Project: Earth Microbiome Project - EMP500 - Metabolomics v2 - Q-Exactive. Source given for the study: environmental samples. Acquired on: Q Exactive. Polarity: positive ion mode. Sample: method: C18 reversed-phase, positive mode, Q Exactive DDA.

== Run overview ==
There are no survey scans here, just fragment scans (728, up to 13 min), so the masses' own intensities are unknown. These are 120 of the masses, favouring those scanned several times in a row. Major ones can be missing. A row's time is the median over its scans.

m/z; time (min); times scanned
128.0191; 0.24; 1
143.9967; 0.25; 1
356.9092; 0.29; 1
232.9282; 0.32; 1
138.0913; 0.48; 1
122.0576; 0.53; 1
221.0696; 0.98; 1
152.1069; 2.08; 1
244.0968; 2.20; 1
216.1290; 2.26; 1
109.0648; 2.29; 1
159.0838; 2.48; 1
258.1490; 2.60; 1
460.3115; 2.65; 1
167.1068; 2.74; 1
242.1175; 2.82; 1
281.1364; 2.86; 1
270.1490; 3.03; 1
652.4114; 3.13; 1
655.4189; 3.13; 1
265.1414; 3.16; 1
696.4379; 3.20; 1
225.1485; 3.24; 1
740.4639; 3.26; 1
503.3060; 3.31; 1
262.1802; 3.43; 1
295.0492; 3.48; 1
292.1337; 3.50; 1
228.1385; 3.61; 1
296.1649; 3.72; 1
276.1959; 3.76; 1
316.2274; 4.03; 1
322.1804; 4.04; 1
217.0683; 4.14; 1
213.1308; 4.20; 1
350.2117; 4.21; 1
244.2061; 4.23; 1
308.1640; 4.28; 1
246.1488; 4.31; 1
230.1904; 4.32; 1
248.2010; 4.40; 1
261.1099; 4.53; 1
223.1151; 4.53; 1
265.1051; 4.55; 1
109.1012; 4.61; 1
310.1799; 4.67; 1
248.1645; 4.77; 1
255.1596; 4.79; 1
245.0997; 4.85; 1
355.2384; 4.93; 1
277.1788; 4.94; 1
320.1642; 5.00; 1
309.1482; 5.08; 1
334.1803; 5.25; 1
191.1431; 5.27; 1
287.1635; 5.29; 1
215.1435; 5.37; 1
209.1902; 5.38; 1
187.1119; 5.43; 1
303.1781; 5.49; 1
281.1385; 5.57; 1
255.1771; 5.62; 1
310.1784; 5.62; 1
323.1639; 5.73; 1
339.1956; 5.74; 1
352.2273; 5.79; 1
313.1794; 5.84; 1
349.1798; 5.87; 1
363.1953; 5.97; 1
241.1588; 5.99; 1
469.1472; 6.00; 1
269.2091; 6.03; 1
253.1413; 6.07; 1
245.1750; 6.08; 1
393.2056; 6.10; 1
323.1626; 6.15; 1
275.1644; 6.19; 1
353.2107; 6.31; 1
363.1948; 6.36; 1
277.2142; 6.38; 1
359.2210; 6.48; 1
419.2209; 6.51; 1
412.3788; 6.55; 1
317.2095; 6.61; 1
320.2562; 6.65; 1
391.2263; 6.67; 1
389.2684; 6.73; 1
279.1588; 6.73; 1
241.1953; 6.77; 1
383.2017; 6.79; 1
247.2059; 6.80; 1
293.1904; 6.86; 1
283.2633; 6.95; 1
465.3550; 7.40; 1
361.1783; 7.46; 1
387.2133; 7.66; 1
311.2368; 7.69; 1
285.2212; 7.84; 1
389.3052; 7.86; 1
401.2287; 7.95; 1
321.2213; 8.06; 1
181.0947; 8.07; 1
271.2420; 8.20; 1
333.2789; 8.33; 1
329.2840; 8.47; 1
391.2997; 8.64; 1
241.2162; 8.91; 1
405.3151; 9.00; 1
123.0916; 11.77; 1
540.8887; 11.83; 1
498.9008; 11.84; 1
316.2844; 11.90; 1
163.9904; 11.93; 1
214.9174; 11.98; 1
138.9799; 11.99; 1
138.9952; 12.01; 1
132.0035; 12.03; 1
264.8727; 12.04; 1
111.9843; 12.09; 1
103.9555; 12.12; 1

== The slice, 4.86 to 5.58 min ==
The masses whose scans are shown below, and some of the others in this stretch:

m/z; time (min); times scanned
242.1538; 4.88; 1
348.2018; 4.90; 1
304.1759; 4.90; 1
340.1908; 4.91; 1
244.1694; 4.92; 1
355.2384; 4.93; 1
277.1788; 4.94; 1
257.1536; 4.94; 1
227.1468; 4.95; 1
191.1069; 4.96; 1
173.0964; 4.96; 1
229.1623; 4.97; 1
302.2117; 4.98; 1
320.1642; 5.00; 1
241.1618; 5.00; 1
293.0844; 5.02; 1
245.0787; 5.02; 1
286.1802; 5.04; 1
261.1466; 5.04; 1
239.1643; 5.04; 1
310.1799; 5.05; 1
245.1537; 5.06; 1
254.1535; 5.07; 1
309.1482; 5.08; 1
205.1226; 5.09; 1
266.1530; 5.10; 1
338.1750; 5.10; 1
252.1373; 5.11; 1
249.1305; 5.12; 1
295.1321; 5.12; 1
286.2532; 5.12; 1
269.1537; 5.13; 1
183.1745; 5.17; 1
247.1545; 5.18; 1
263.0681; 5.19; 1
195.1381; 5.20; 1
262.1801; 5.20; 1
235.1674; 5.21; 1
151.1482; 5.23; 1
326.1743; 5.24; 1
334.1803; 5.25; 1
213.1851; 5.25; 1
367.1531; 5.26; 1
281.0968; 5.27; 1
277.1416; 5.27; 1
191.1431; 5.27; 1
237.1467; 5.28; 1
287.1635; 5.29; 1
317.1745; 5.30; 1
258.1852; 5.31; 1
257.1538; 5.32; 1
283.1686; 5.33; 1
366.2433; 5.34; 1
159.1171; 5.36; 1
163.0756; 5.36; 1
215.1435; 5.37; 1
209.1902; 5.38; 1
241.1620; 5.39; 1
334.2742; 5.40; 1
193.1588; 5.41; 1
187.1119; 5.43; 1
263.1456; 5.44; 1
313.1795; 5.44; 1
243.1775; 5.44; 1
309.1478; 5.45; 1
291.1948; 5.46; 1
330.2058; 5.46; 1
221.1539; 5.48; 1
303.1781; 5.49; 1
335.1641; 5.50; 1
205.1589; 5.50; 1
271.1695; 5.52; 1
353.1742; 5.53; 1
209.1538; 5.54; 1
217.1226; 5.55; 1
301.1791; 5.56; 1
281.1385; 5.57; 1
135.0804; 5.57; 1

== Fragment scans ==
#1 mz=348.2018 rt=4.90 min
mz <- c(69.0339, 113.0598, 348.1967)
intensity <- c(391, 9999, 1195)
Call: [M+NH4]+ of C16H26O7, probably Tetraethylene glycol dimethacrylate, C=C(C)C(=O)OCCOCCOCCOCCOC(=O)C(=C)C. Class: Carboxylic acids and derivatives.
Assigned peaks:
  m/z 113.0598 C6H9O2+ from *CCOC(=O)C(=C)C
Ranked candidates for C16H26O7 [M+NH4]+:
  Tetraethylene glycol dimethacrylate, C=C(C)C(=O)OCCOCCOCCOCCOC(=O)C(=C)C 83%
  not listed 17%

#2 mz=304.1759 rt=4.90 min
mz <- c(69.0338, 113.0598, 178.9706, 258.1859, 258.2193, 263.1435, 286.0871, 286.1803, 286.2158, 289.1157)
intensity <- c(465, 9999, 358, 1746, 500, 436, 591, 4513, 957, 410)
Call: Tentative composition C14H26NO6+. This scan alone may not settle the call.
Assigned peaks:
  m/z 69.0338 C4H5O+
  m/z 113.0598 C6H9O2+ loss of C8H17NO4

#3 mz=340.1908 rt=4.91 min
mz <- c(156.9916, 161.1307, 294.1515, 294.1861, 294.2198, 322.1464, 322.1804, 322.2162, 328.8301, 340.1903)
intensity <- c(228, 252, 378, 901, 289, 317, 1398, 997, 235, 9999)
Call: The ion is C21H26NO3+.

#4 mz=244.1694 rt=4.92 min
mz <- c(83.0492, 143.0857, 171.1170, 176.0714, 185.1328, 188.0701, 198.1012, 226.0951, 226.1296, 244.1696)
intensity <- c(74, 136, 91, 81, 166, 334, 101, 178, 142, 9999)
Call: Tentative composition C16H22NO+.

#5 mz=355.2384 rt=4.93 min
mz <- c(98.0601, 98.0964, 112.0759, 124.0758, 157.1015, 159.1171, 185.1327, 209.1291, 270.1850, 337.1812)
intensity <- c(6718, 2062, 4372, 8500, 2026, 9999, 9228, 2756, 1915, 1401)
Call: Ranked ion formulas (unconfirmed): C22H31N2O2+, score 0.68. The first would be C22H30N2O2 as [M+H]+. If C22H31N2O2+: fragment formulas: 270.1850 C18H24NO+, 209.1291 C11H17N2O2+, 185.1327 C14H17+, 159.1171 C12H15+, 157.1015 C12H13+, 124.0758 C7H10NO+, 112.0759 C6H10NO+, 98.0964 C6H12N+, 98.0601 C5H8NO+. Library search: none.

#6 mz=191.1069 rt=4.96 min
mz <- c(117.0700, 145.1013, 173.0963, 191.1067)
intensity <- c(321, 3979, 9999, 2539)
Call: Likely formula C12H14O2 ([M+H]+, ion C12H15O2+).
Assigned peaks:
  m/z 145.1013 C11H13+ loss of CH2O2
  m/z 173.0963 C12H13O+ loss of H2O
  m/z 191.1067 C12H15O2+ precursor

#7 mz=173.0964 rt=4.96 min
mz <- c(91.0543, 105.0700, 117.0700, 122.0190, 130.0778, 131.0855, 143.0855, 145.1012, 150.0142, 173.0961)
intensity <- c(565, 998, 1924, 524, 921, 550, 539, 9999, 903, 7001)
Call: Appears at about the same time as scan 6, and together they fit one molecule, C12H14O2, as [M+H]+ there and [M+H-H2O]+ here. So this ion is probably C12H13O+.
Assigned peaks:
  m/z 91.0543 C7H7+ loss of C5H6O
  m/z 105.0700 C8H9+ loss of C4H4O
  m/z 117.0700 C9H9+ loss of C3H4O
  m/z 131.0855 C10H11+ loss of C2H2O
  m/z 143.0855 C11H11+ loss of CH2O
  m/z 145.1012 C11H13+ loss of CO
  m/z 173.0961 C12H13O+ precursor

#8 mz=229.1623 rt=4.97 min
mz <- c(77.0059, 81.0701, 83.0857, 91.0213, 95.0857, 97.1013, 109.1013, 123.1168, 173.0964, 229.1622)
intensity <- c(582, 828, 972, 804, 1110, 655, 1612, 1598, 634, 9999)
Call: Tentative composition C13H25OS+.
Assigned peaks:
  m/z 77.0059 C2H5OS+ loss of C11H20
  m/z 81.0701 C6H9+ loss of C7H16OS
  m/z 83.0857 C6H11+ loss of C7H14OS
  m/z 91.0213 C3H7OS+ loss of C10H18
  m/z 95.0857 C7H11+ loss of C6H14OS
  m/z 97.1013 C7H13+ loss of C6H12OS
  m/z 109.1013 C8H13+ loss of C5H12OS
  m/z 123.1168 C9H15+ loss of C4H10OS
  m/z 229.1622 C13H25OS+ precursor

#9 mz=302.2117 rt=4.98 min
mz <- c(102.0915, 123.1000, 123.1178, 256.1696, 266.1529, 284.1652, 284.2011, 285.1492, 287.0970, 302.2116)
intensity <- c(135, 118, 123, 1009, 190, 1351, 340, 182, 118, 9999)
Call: Tentative composition C19H28NO2+. Another ion of the same compound would help confirm this.

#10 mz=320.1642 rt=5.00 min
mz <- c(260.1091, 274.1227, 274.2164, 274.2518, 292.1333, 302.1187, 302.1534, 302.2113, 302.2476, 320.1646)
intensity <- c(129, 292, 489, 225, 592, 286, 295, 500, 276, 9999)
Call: Tentative composition C21H22NO2+.

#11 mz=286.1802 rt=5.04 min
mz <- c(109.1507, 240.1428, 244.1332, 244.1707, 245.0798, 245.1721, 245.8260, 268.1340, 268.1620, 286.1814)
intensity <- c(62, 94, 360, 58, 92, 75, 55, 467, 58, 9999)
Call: Tentative composition C18H24NO2+.

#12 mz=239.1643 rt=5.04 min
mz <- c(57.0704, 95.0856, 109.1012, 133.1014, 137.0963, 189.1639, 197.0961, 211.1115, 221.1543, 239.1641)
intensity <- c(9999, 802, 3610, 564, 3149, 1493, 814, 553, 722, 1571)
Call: The ion is C14H23O3+.
Assigned peaks:
  m/z 57.0704 C4H9+ loss of C10H14O3
  m/z 95.0856 C7H11+ loss of C7H12O3
  m/z 109.1012 C8H13+ loss of C6H10O3
  m/z 133.1014 C10H13+ loss of C4H10O3
  m/z 137.0963 C9H13O+ loss of C5H10O2
  m/z 221.1543 C14H21O2+ loss of H2O
  m/z 239.1641 C14H23O3+ precursor

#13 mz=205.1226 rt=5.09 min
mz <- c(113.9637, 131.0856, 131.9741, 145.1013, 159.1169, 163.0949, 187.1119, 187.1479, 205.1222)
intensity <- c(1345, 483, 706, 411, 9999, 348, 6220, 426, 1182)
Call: Likely formula C13H16O2 ([M+H]+, ion C13H17O2+).
Assigned peaks:
  m/z 131.0856 C10H11+ loss of C3H6O2
  m/z 145.1013 C11H13+ loss of C2H4O2
  m/z 159.1169 C12H15+ loss of CH2O2
  m/z 187.1119 C13H15O+ loss of H2O
  m/z 205.1222 C13H17O2+ precursor
Ranked candidates for C13H16O2 [M+H]+:
  4a-methyl-4,5,6,7,9,9a-hexahydrobenzo[f][1]benzofuran-2-one, CC12CCCC=C1CC1OC(=O)C=C1C2 10%
  4-methyl-7-propan-2-yl-4a,8a-dihydrochromen-2-one, CC1=CC(=O)OC2C=C(C(C)C)C=CC12 9%
  not listed 81%

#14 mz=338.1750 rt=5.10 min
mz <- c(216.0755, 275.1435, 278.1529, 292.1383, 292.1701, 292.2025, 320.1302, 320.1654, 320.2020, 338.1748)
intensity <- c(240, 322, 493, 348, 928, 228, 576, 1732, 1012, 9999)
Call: The ion is C21H24NO3+.

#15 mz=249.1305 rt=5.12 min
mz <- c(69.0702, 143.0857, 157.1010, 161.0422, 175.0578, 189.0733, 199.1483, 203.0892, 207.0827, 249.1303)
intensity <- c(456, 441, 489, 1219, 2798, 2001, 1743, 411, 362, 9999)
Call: The ion is C15H21OS+.
Assigned peaks:
  m/z 69.0702 C5H9+ loss of C10H12OS
  m/z 143.0857 C11H11+ loss of C4H10OS
  m/z 157.1010 C12H13+ loss of C3H8OS
  m/z 161.0422 C10H9S+ loss of C5H12O
  m/z 175.0578 C11H11S+ loss of C4H10O
  m/z 189.0733 C12H13S+ loss of C3H8O
  m/z 199.1483 C15H19+ loss of H2OS
  m/z 203.0892 C13H15S+ loss of C2H6O
  m/z 249.1303 C15H21OS+ precursor

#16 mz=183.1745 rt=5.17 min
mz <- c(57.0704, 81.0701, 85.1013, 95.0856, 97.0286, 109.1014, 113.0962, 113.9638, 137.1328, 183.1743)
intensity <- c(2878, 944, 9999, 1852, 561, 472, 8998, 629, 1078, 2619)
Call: The ion is C12H23O+.
Assigned peaks:
  m/z 57.0704 C4H9+ loss of C8H14O
  m/z 81.0701 C6H9+ loss of C6H14O
  m/z 85.1013 C6H13+ loss of C6H10O
  m/z 95.0856 C7H11+ loss of C5H12O
  m/z 109.1014 C8H13+ loss of C4H10O
  m/z 113.0962 C7H13O+ loss of C5H10
  m/z 137.1328 C10H17+ loss of C2H6O
  m/z 183.1743 C12H23O+ precursor

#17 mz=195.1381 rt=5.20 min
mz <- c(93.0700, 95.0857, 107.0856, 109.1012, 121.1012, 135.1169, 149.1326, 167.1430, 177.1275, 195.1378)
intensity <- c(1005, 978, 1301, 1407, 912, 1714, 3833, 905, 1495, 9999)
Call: The ion is C12H19O2+.
Assigned peaks:
  m/z 93.0700 C7H9+ loss of C5H10O2
  m/z 95.0857 C7H11+ loss of C5H8O2
  m/z 107.0856 C8H11+ loss of C4H8O2
  m/z 109.1012 C8H13+ loss of C4H6O2
  m/z 121.1012 C9H13+ loss of C3H6O2
  m/z 135.1169 C10H15+ loss of C2H4O2
  m/z 149.1326 C11H17+ loss of CH2O2
  m/z 167.1430 C11H19O+ loss of CO
  m/z 177.1275 C12H17O+ loss of H2O
  m/z 195.1378 C12H19O2+ precursor

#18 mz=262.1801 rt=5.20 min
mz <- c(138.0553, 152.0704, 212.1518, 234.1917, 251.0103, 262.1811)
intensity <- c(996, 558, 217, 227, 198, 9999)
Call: Likely formula C16H23NO2 ([M+H]+, ion C16H24NO2+).
Assigned peaks:
  m/z 138.0553 C7H8NO2+ loss of C9H16
  m/z 152.0704 C8H10NO2+ loss of C8H14
  m/z 262.1811 C16H24NO2+ precursor

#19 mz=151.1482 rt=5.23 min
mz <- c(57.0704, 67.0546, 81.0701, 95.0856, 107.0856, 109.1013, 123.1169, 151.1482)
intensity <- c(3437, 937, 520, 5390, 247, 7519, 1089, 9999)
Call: The ion is C11H19+.
Assigned peaks:
  m/z 57.0704 C4H9+ loss of C7H10
  m/z 67.0546 C5H7+ loss of C6H12
  m/z 81.0701 C6H9+ loss of C5H10
  m/z 95.0856 C7H11+ loss of C4H8
  m/z 109.1013 C8H13+ loss of C3H6
  m/z 123.1169 C9H15+ loss of C2H4
  m/z 151.1482 C11H19+ precursor

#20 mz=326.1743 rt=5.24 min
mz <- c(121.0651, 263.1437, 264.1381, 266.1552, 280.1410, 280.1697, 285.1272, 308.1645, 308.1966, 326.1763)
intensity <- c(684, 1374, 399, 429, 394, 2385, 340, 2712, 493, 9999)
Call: Tentative composition C20H24NO3+.
Assigned peaks:
  m/z 121.0651 C8H9O+
  m/z 263.1437 C19H19O+ loss of CH5NO2
  m/z 264.1381 C18H18NO+ loss of C2H6O2
  m/z 280.1697 C19H22NO+ loss of CH2O2
  m/z 308.1645 C20H22NO2+ loss of H2O
  m/z 326.1763 C20H24NO3+ precursor

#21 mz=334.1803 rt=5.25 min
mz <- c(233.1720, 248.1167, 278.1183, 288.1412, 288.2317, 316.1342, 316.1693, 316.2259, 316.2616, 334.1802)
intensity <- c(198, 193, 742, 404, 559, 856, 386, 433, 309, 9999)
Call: Tentative composition C22H24NO2+. Another ion of the same compound would help confirm this.

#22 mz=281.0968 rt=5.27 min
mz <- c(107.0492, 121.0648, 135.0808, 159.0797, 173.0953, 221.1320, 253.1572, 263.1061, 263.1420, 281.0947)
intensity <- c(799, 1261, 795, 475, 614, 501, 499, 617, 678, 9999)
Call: Low-mass fragments fit 135.0808 C9H11O+, 121.0648 C8H9O+, 107.0492 C7H7O+. Ranked ion formulas (unconfirmed): C21H13O+, score 0.10. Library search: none.

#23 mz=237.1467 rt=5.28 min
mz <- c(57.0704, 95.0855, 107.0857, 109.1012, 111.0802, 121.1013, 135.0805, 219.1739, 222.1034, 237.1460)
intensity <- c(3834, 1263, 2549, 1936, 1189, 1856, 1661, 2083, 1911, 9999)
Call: Low-mass fragments fit 135.0805 C9H11O+, 111.0802 C7H11O+, 109.1012 C8H13+, 95.0855 C7H11+, 57.0704 C4H9+. No formula scored well. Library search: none.

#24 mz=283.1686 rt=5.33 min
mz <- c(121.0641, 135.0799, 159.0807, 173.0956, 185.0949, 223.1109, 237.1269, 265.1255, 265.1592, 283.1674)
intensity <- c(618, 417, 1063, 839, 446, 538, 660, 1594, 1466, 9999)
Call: Mass differences fit H2O to 265.1592, C2H6O to 237.1269. No formula scored well. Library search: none.

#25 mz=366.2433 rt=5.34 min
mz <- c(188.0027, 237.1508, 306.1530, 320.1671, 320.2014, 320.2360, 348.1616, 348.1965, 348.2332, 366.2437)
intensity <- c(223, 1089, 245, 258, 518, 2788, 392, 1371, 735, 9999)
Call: Tentative composition C24H32NO2+.

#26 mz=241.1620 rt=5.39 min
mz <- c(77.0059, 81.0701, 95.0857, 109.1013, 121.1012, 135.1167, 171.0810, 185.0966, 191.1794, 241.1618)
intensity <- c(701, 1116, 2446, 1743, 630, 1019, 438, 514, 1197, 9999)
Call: The ion is C14H25OS+.
Assigned peaks:
  m/z 77.0059 C2H5OS+ loss of C12H20
  m/z 81.0701 C6H9+ loss of C8H16OS
  m/z 95.0857 C7H11+ loss of C7H14OS
  m/z 109.1013 C8H13+ loss of C6H12OS
  m/z 121.1012 C9H13+ loss of C5H12OS
  m/z 135.1167 C10H15+ loss of C4H10OS
  m/z 191.1794 C14H23+ loss of H2OS
  m/z 241.1618 C14H25OS+ precursor

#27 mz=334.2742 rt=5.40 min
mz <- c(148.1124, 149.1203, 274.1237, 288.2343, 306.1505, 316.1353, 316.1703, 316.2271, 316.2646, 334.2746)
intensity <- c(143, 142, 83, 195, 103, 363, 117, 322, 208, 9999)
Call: Tentative composition C21H36NO2+.

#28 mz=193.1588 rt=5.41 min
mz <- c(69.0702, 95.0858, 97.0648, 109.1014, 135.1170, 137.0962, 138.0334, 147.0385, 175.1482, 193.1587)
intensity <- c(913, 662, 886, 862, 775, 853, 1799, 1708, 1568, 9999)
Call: Likely formula C13H20O ([M+H]+, ion C13H21O+).
Assigned peaks:
  m/z 69.0702 C5H9+ loss of C8H12O
  m/z 95.0858 C7H11+ loss of C6H10O
  m/z 97.0648 C6H9O+ loss of C7H12
  m/z 109.1014 C8H13+ loss of C5H8O
  m/z 135.1170 C10H15+ loss of C3H6O
  m/z 137.0962 C9H13O+ loss of C4H8
  m/z 175.1482 C13H19+ loss of H2O
  m/z 193.1587 C13H21O+ precursor
Ranked candidates for C13H20O [M+H]+:
  beta-ionone, CC(=O)C=CC1=C(C)CCCC1(C)C 39%
  Cycloionone, CC1=CC=C2C(C)(C)CCCC2(C)O1 9%
  2-methyl-3-(2,6,6-trimethylcyclohexen-1-yl)prop-2-enal, CC(C=O)=CC1=C(C)CCCC1(C)C 9%
  pseudoionone, CC(=O)C=CC=C(C)CCC=C(C)C 6%
  not listed 37%

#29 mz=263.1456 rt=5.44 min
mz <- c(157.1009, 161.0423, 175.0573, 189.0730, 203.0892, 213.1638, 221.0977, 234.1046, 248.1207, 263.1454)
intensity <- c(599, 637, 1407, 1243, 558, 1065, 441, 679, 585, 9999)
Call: Tentative composition C16H23OS+. This scan alone may not settle the call.
Assigned peaks:
  m/z 157.1009 C12H13+ loss of C4H10OS
  m/z 161.0423 C10H9S+ loss of C6H14O
  m/z 175.0573 C11H11S+ loss of C5H12O
  m/z 189.0730 C12H13S+ loss of C4H10O
  m/z 203.0892 C13H15S+ loss of C3H8O
  m/z 213.1638 C16H21+ loss of H2OS
  m/z 263.1454 C16H23OS+ precursor

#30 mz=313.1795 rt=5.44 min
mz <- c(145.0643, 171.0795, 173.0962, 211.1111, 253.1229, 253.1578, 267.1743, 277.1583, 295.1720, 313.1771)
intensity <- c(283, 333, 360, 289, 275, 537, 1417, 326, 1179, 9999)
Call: Mass differences fit 2 H2O to 277.1583, CH2O2 to 267.1743, C2H4O2 to 253.1578. No formula scored well. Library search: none.

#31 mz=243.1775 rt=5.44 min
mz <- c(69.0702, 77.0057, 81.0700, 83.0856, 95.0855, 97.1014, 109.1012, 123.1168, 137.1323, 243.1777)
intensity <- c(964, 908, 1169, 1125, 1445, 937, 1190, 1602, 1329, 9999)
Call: Likely formula C14H26OS ([M+H]+, ion C14H27OS+).
Assigned peaks:
  m/z 69.0702 C5H9+ loss of C9H18OS
  m/z 77.0057 C2H5OS+ loss of C12H22
  m/z 81.0700 C6H9+ loss of C8H18OS
  m/z 83.0856 C6H11+ loss of C8H16OS
  m/z 95.0855 C7H11+ loss of C7H16OS
  m/z 97.1014 C7H13+ loss of C7H14OS
  m/z 109.1012 C8H13+ loss of C6H14OS
  m/z 123.1168 C9H15+ loss of C5H12OS
  m/z 137.1323 C10H17+ loss of C4H10OS
  m/z 243.1777 C14H27OS+ precursor

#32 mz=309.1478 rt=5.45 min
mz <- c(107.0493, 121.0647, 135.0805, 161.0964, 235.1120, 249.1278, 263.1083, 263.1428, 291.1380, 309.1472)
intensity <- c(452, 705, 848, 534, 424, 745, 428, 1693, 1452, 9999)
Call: Tentative composition C20H21O3+.
Assigned peaks:
  m/z 107.0493 C7H7O+
  m/z 121.0647 C8H9O+ loss of C12H12O2
  m/z 135.0805 C9H11O+ loss of C11H10O2
  m/z 161.0964 C11H13O+ loss of C9H8O2
  m/z 235.1120 C17H15O+ loss of C3H6O2
  m/z 249.1278 C18H17O+ loss of C2H4O2
  m/z 263.1428 C19H19O+ loss of CH2O2
  m/z 291.1380 C20H19O2+ loss of H2O
  m/z 309.1472 C20H21O3+ precursor

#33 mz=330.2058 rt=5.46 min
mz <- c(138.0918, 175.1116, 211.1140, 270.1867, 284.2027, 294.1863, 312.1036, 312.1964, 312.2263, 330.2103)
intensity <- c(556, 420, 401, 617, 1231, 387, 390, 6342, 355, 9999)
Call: Mass differences fit H2O to 312.1964. Ranked ion formulas (unconfirmed): C20H28NO3+, score 0.97. The first would be C20H27NO3 as [M+H]+. If C20H28NO3+: fragment formulas: 312.1964 C20H26NO2+, 294.1863 C20H24NO+, 175.1116 C12H15O+, 138.0918 C8H12NO+. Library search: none.

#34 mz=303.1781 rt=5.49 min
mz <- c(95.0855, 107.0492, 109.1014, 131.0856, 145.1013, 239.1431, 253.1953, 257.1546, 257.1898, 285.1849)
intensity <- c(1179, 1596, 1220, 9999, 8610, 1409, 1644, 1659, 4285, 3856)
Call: Low-mass fragments fit 145.1013 C11H13+, 131.0856 C10H11+, 109.1014 C8H13+, 107.0492 C7H7O+, 95.0855 C7H11+. Ranked ion formulas (unconfirmed): C19H27OS+, score 0.12. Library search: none.

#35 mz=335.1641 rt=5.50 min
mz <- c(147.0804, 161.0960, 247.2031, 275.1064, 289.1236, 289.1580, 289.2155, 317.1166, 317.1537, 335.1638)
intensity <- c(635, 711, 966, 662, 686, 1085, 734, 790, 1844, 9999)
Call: The ion is C22H23O3+.
Assigned peaks:
  m/z 147.0804 C10H11O+ loss of C12H12O2
  m/z 161.0960 C11H13O+ loss of C11H10O2
  m/z 275.1064 C19H15O2+ loss of C3H8O
  m/z 289.1580 C21H21O+ loss of CH2O2
  m/z 317.1537 C22H21O2+ loss of H2O
  m/z 335.1638 C22H23O3+ precursor

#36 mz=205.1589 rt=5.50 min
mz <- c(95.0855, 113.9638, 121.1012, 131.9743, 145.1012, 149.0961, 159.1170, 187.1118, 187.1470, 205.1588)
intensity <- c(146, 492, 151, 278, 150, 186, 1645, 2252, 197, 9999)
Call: Tentative composition C14H21O+.

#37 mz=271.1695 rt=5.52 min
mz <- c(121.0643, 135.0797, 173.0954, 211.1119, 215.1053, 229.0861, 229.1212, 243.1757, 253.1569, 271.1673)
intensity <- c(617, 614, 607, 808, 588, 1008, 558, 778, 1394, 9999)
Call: Mass differences fit CO to 243.1757. No formula scored well. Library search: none.

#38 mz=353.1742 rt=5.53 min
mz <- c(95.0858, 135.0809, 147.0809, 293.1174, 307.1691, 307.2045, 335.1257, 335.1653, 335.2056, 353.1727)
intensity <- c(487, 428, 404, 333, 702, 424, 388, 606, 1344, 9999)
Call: Mass differences fit CH2O2 to 307.1691. Low-mass fragments fit 135.0809 C9H11O+, 95.0858 C7H11+. No formula scored well. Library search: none.

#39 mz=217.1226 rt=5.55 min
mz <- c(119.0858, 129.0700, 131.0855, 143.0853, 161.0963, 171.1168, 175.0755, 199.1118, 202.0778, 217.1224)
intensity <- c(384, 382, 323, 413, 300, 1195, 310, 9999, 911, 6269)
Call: The ion is C14H17O2+. This scan alone may not settle the call.
Assigned peaks:
  m/z 143.0853 C11H11+ loss of C3H6O2
  m/z 171.1168 C13H15+ loss of CH2O2
  m/z 199.1118 C14H15O+ loss of H2O
  m/z 217.1224 C14H17O2+ precursor

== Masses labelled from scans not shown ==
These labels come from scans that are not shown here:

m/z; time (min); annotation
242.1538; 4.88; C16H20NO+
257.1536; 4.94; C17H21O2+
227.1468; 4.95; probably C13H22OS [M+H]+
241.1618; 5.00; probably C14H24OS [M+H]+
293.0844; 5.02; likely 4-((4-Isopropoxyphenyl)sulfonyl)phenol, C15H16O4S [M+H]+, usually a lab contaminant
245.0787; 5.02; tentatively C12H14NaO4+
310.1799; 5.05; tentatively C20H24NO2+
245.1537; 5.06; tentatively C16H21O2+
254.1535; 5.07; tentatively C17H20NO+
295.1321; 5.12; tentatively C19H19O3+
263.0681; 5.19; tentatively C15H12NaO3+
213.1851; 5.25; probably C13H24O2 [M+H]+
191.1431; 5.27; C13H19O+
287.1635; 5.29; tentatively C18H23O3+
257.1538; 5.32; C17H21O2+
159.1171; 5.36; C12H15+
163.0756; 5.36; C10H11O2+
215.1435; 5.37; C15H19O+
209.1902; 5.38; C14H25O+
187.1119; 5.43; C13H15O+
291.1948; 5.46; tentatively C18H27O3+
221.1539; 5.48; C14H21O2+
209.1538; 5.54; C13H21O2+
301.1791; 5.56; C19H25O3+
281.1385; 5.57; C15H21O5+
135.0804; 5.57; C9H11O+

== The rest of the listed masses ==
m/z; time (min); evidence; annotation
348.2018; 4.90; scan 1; likely Tetraethylene glycol dimethacrylate, C16H26O7 [M+NH4]+, usually a lab contaminant
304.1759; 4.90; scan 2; tentatively C14H26NO6+
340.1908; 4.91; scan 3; probably C21H26NO3+
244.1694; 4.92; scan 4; tentatively C16H22NO+
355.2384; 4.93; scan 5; unlabelled
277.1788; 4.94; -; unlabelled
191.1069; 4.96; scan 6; probably C12H14O2 [M+H]+
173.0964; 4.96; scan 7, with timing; probably [M+H-H2O]+ of the molecule that gives 191.1069 (C12H14O2)
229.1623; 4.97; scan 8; tentatively C13H25OS+
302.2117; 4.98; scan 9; tentatively C19H28NO2+
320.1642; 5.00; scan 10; tentatively C21H22NO2+
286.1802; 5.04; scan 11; tentatively C18H24NO2+
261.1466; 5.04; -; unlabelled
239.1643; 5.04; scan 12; C14H23O3+
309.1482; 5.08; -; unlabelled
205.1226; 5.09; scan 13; probably C13H16O2 [M+H]+
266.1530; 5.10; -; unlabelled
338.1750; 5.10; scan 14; probably C21H24NO3+
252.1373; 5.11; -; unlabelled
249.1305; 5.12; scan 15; C15H21OS+
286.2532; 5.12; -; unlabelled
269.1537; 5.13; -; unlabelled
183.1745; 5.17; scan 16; C12H23O+
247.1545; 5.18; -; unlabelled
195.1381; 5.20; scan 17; C12H19O2+
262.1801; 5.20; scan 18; probably C16H23NO2 [M+H]+
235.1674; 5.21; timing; probably [M+Na]+ of the molecule that gives 213.1851 (C13H24O2)
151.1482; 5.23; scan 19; C11H19+
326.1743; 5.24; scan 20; tentatively C20H24NO3+
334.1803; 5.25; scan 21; tentatively C22H24NO2+
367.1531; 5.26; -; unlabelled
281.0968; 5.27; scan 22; unlabelled
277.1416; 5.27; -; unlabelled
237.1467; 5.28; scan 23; unlabelled
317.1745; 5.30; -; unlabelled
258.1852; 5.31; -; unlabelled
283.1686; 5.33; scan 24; unlabelled
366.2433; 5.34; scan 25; tentatively C24H32NO2+
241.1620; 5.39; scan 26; C14H25OS+
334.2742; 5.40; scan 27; tentatively C21H36NO2+
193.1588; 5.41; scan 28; probably C13H20O [M+H]+
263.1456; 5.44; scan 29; tentatively C16H23OS+
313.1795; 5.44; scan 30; unlabelled
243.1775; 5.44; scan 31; probably C14H26OS [M+H]+
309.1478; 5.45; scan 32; tentatively C20H21O3+
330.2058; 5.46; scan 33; unlabelled
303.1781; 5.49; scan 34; unlabelled
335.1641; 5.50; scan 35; C22H23O3+
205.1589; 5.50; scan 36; tentatively C14H21O+
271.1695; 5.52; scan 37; unlabelled
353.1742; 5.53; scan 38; unlabelled
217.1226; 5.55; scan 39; probably C14H17O2+

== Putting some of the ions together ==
- At 4.96 min, 2 masses probably come from one molecule, C12H14O2: 191.1069 [M+H]+ and 173.0964 [M+H-H2O]+.
- At 5.25 min, 2 masses probably come from one molecule, C13H24O2: 213.1851 [M+H]+ and 235.1674 [M+Na]+.